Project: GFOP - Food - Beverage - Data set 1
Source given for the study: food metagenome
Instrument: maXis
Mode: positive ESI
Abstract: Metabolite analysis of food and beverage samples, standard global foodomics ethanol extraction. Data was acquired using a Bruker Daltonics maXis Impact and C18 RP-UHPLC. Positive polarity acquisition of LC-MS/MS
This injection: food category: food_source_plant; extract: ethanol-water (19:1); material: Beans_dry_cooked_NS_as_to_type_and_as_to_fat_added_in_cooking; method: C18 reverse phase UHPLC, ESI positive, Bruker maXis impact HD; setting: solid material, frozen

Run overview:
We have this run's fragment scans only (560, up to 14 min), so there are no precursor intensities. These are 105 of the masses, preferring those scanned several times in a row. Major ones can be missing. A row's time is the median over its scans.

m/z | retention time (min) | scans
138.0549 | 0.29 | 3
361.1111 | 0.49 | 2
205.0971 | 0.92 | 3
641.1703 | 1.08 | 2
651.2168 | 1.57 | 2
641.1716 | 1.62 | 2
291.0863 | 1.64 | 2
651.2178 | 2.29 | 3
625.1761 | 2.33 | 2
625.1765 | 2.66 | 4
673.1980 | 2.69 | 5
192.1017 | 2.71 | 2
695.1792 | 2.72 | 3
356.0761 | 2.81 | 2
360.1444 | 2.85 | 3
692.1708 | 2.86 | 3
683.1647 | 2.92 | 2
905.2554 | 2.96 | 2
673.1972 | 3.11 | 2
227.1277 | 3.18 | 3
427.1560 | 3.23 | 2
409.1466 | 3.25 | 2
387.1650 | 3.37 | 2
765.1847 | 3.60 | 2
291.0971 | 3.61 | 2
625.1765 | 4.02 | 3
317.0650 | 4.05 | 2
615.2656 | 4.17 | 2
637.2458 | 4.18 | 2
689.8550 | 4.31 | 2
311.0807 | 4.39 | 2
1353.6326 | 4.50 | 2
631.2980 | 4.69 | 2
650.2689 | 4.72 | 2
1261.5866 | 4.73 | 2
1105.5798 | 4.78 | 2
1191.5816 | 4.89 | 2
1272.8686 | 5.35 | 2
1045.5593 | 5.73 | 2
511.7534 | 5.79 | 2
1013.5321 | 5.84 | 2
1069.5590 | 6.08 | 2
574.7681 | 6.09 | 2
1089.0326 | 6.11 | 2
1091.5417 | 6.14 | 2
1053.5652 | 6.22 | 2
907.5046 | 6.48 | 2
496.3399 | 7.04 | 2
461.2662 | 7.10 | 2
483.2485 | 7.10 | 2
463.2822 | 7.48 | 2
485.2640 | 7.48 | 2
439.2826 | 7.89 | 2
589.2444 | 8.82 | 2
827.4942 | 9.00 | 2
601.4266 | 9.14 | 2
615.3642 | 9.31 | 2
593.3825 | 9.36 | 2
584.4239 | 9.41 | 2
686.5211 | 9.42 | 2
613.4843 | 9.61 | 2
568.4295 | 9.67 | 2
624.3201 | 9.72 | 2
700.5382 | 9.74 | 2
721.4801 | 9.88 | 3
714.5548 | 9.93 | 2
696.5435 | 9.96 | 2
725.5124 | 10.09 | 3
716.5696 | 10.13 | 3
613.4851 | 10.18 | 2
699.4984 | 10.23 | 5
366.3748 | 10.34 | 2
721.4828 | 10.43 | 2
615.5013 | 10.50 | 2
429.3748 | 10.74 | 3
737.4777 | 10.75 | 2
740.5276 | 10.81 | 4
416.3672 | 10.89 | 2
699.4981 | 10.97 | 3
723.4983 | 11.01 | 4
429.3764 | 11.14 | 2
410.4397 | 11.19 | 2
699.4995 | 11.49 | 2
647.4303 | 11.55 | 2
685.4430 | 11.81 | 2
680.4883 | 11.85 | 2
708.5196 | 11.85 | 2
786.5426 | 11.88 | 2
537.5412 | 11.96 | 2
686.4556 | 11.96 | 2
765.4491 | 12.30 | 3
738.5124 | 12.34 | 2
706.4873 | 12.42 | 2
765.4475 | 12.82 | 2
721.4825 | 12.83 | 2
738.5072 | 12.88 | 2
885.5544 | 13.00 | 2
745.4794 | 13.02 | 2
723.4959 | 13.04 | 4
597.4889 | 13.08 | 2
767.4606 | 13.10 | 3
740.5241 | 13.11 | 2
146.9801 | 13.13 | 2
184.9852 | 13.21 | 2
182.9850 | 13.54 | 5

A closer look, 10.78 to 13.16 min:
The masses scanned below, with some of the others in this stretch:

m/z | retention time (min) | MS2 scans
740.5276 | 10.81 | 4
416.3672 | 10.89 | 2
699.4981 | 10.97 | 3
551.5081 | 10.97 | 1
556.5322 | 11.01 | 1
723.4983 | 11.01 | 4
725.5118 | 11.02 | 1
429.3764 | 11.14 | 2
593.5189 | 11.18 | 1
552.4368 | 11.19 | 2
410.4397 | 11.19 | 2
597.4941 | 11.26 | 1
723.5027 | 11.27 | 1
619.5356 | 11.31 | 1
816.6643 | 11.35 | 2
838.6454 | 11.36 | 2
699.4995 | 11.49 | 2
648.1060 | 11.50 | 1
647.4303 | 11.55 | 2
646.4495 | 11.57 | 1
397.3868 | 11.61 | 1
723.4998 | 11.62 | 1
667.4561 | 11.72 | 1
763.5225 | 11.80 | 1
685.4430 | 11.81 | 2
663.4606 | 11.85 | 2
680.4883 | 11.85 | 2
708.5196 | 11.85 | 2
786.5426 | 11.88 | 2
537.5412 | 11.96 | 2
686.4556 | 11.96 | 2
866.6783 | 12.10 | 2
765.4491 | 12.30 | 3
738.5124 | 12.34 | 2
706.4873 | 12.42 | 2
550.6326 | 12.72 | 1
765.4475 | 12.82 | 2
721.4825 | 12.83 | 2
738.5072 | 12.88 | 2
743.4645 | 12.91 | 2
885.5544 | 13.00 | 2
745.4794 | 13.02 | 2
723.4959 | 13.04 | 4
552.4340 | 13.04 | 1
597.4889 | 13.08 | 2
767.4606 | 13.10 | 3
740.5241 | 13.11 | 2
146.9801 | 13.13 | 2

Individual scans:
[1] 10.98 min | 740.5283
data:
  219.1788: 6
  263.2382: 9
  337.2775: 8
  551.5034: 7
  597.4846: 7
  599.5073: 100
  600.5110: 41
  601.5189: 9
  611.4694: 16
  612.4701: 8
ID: Likely formula C41H74NO8P ([M+H]+, ion C41H75NO8P+). Likely class: Glycerophospholipids.
Peaks:
- 263.2382 C18H31O+
- 551.5034 C35H67O4+
- 599.5073 C39H67O4+
- 601.5189 C39H69O4+
- 611.4694 C39H63O5+

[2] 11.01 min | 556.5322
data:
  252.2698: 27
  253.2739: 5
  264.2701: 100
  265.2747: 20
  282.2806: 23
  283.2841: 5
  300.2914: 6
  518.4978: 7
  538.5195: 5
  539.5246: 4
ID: A weak lead: Cer 34:0;O3, C34H69NO4, [M+H]+.
Peaks:
- 252.2698 C17H34N+
- 264.2701 C18H34N+
- 282.2806 C18H36NO+
- 300.2914 C18H38NO2+
- 538.5195 C34H68NO3+ (H2O lost)

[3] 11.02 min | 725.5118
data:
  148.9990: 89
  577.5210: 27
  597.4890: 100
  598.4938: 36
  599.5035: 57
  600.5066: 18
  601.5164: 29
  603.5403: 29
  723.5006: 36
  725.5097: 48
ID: Likely formula C39H75O8P ([M+Na]+, ion C39H75NaO8P+). Likely class: Glycerophospholipids.
Peaks:
- 577.5210 C37H69O4+
- 599.5035 C37H68NaO4+
- 601.5164 C37H70NaO4+
- 725.5097 C39H75NaO8P+ (precursor)

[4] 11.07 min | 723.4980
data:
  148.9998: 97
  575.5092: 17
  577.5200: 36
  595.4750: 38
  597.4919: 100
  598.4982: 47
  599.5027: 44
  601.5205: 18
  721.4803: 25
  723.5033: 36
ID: Tentative composition C39H73NaO8P+.

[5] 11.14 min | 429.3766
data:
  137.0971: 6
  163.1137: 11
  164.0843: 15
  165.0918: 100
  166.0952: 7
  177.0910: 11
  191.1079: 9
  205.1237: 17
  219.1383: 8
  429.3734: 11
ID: Likely formula C29H48O2 ([M+H]+, ion C29H49O2+).
Peaks:
- 137.0971 C9H13O+
- 164.0843 C10H12O2+•
- 165.0918 C10H13O2+
- 177.0910 C11H13O2+
- 191.1079 C12H15O2+
- 205.1237 C13H17O2+
- 219.1383 C14H19O2+
- 429.3734 C29H49O2+ (precursor)

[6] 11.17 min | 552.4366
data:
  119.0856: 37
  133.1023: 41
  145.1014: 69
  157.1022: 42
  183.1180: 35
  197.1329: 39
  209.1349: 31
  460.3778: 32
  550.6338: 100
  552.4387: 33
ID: Low-mass fragments fit 157.1022 C12H13+, 145.1014 C11H13+, 133.1023 C10H13+, 119.0856 C9H11+. Formula: undetermined. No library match.

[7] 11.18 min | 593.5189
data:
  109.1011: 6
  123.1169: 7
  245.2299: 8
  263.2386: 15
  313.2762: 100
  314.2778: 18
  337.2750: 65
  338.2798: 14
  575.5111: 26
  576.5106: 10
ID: The ion is C37H69O5+.

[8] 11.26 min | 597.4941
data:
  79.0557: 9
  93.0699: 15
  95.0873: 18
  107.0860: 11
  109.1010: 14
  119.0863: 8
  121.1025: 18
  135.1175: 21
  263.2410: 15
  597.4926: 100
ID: Low-mass fragments fit 135.1175 C10H15+, 119.0863 C9H11+, 109.1010 C8H13+, 107.0860 C8H11+, 93.0699 C7H9+. Formula: undetermined. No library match.

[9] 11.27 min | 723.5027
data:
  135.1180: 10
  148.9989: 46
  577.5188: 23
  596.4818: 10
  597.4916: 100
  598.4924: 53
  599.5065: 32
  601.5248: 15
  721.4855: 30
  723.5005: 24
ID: Likely formula C41H71O8P ([M+H]+, ion C41H72O8P+).
Peaks:
- 135.1180 C10H15+
- 148.9989 C4H6O4P+
- 577.5188 C37H69O4+
- 597.4916 C39H65O4+
- 598.4924 C39H66O4+•
- 599.5065 C39H67O4+
- 723.5005 C41H72O8P+ (precursor)

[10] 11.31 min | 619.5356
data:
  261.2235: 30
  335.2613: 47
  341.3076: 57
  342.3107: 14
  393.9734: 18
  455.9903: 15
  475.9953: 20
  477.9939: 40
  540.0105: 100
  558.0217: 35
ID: The ion is C39H71O5+. Much of the strong signal is not assigned to this ion.

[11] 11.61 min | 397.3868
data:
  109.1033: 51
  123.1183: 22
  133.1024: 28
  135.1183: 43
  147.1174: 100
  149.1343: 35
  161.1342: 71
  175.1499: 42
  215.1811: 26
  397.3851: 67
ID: Low-mass fragments fit 147.1174 C11H15+. Formula: undetermined. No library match.

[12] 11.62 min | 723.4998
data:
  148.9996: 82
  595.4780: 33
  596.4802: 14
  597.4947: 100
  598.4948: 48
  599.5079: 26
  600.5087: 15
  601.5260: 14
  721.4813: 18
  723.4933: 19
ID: Likely formula C41H71O8P ([M+H]+, ion C41H72O8P+). A better scan would help confirm this.
Peaks:
- 148.9996 C4H6O4P+
- 598.4948 C39H66O4+•
- 599.5079 C39H67O4+
- 600.5087 C39H68O4+•
- 723.4933 C41H72O8P+ (precursor)
Chance of each structure for C41H71O8P [M+H]+:
- CCC=CCC=CCC=CCCCCCCCC(=O)OC(COC(=O)CCCCCCCC=CCC=CCCCCC)COP(=O)(O)OCC 38%
- other 62%

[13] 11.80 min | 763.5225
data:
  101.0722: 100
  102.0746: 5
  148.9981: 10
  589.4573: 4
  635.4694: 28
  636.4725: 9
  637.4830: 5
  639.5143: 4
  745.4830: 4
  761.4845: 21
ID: Tentative composition C42H77NaO8P+. This ion alone may not settle the call.

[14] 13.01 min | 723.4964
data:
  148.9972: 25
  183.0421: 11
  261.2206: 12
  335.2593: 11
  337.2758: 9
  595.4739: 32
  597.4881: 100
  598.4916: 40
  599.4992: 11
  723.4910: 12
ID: Likely formula C41H71O8P ([M+H]+, ion C41H72O8P+).
Peaks:
- 183.0421 C5H12O5P+
- 261.2206 C18H29O+
- 335.2593 C21H35O3+
- 337.2758 C21H37O3+
- 723.4910 C41H72O8P+ (precursor)

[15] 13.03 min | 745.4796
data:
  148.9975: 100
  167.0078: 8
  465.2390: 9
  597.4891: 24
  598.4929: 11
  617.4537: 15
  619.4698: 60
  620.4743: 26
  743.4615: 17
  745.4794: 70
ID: Comes out with scan 14, and together they fit one molecule, C41H71O8P, as [M+H]+ there and [M+Na]+ here. So this ion is probably C41H71NaO8P+.
Peaks:
- 148.9975 C2H7NaO4P+
- 167.0078 C2H9NaO5P+
- 745.4794 C41H71NaO8P+ (precursor)

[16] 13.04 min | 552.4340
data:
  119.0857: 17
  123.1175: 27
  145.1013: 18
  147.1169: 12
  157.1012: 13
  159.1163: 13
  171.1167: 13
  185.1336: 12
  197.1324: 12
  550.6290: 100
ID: Low-mass fragments fit 171.1167 C13H15+, 159.1163 C12H15+, 157.1012 C12H13+, 147.1169 C11H15+, 145.1013 C11H13+, 123.1175 C9H15+, 119.0857 C9H11+. Formula: undetermined. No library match.

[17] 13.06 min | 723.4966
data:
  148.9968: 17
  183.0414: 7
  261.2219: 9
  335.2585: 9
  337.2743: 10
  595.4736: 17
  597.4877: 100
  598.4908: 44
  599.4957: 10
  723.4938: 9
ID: Likely formula C41H71O8P ([M+H]+, ion C41H72O8P+).
Peaks:
- 183.0414 C5H12O5P+
- 261.2219 C18H29O+
- 335.2585 C21H35O3+
- 337.2743 C21H37O3+
- 723.4938 C41H72O8P+ (precursor)

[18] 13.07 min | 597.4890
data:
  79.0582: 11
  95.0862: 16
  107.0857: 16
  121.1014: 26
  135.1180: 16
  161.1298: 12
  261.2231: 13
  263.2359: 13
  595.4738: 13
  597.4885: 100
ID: Tentative composition C39H65O4+.
Peaks:
- 95.0862 C7H11+
- 107.0857 C8H11+
- 121.1014 C9H13+
- 135.1180 C10H15+
- 261.2231 C18H29O+
- 263.2359 C18H31O+
- 597.4885 C39H65O4+ (precursor)

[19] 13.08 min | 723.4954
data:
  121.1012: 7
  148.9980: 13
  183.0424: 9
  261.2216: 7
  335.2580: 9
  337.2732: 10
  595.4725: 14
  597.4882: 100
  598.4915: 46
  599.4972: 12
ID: Likely formula C41H71O8P ([M+H]+, ion C41H72O8P+).
Peaks:
- 121.1012 C9H13+
- 183.0424 C5H12O5P+
- 261.2216 C18H29O+
- 335.2580 C21H35O3+
- 337.2732 C21H37O3+

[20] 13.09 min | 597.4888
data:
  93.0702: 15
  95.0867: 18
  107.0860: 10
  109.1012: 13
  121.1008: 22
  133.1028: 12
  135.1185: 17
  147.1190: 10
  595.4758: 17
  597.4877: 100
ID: Tentative composition C39H65O4+.
Peaks:
- 93.0702 C7H9+
- 95.0867 C7H11+
- 107.0860 C8H11+
- 109.1012 C8H13+
- 121.1008 C9H13+
- 597.4877 C39H65O4+ (precursor)

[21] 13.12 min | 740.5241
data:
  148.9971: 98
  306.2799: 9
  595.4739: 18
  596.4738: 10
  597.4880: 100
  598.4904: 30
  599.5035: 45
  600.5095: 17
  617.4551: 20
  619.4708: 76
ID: phosphatidylethanolamine; PE 36:4; C41H74NO8P; [M+H]+.
Peaks:
- 306.2799 C20H36NO+
- 599.5035 C39H67O4+
- 617.4551 C34H66O7P+
- 619.4708 C34H68O7P+

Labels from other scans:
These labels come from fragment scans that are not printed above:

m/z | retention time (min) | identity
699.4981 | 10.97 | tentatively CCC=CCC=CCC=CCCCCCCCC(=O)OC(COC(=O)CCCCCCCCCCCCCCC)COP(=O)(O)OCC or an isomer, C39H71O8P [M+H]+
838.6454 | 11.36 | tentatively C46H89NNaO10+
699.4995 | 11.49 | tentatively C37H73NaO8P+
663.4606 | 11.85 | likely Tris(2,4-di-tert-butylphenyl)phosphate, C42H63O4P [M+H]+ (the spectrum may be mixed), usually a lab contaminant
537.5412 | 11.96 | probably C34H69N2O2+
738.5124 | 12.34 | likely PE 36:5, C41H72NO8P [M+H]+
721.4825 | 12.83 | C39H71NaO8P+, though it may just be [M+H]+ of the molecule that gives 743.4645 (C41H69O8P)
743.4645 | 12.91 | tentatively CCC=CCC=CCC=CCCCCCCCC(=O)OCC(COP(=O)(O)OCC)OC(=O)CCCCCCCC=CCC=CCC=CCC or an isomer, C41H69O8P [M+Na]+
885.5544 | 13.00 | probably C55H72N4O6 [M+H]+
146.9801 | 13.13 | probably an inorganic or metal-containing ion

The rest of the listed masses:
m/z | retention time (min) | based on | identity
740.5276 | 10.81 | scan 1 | probably C41H74NO8P [M+H]+
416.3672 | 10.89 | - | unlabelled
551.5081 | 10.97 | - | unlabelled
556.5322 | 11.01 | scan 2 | tentatively Cer 34:0;O3, C34H69NO4 [M+H]+
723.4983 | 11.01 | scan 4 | tentatively C39H73NaO8P+
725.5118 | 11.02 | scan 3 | probably C39H75O8P [M+Na]+
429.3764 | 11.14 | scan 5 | probably C29H48O2 [M+H]+
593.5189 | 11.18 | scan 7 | probably C37H69O5+
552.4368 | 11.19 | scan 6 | unlabelled
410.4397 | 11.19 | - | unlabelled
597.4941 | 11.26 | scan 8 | unlabelled
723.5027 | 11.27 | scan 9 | probably C41H71O8P [M+H]+
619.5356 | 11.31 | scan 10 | probably C39H71O5+ (the spectrum may be mixed)
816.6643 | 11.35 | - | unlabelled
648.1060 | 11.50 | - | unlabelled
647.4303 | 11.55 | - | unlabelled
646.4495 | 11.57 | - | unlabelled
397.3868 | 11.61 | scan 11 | unlabelled
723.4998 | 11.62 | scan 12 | probably C41H71O8P [M+H]+
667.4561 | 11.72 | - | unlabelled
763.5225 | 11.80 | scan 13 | tentatively C42H77NaO8P+
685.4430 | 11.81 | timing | probably [M+Na]+ of the molecule that gives 663.4606 (likely Tris(2,4-di-tert-butylphenyl)phosphate), usually a lab contaminant
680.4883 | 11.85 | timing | probably [M+NH4]+ of the molecule that gives 663.4606 (likely Tris(2,4-di-tert-butylphenyl)phosphate), usually a lab contaminant
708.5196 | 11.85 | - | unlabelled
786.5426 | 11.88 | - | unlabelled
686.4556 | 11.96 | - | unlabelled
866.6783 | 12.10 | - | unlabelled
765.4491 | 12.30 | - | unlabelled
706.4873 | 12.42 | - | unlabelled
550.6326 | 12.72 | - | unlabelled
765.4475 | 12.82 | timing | probably [M+2Na-H]+ of the molecule that gives 743.4645 (C41H69O8P)
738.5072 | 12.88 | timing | probably [M+NH4]+ of the molecule that gives 743.4645 (C41H69O8P)
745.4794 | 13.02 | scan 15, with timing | probably [M+Na]+ of the molecule that gives 723.4959 (C41H71O8P)
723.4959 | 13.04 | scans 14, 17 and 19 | probably C41H71O8P [M+H]+
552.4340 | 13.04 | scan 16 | unlabelled
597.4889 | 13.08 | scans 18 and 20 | tentatively C39H65O4+
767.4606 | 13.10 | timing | probably [M+2Na-H]+ of the molecule that gives 723.4959 (C41H71O8P)
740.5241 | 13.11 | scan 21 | PE 36:4, C41H74NO8P [M+H]+

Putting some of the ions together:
- At 11.85 min, 3 masses probably come from one molecule, likely Tris(2,4-di-tert-butylphenyl)phosphate (C42H63O4P), usually a lab contaminant: 663.4606 [M+H]+, 685.4430 [M+Na]+ and 680.4883 [M+NH4]+.
- At 12.91 min, 3 masses probably come from one molecule, tentatively CCC=CCC=CCC=CCCCCCCCC(=O)OCC(COP(=O)(O)OCC)OC(=O)CCCCCCCC=CCC=CCC=CCC or an isomer (C41H69O8P): 743.4645 [M+Na]+, 738.5072 [M+NH4]+ and 765.4475 [M+2Na-H]+.
- At 13.04 min, 3 masses probably come from one molecule, C41H71O8P: 723.4959 [M+H]+, 745.4794 [M+Na]+ and 767.4606 [M+2Na-H]+.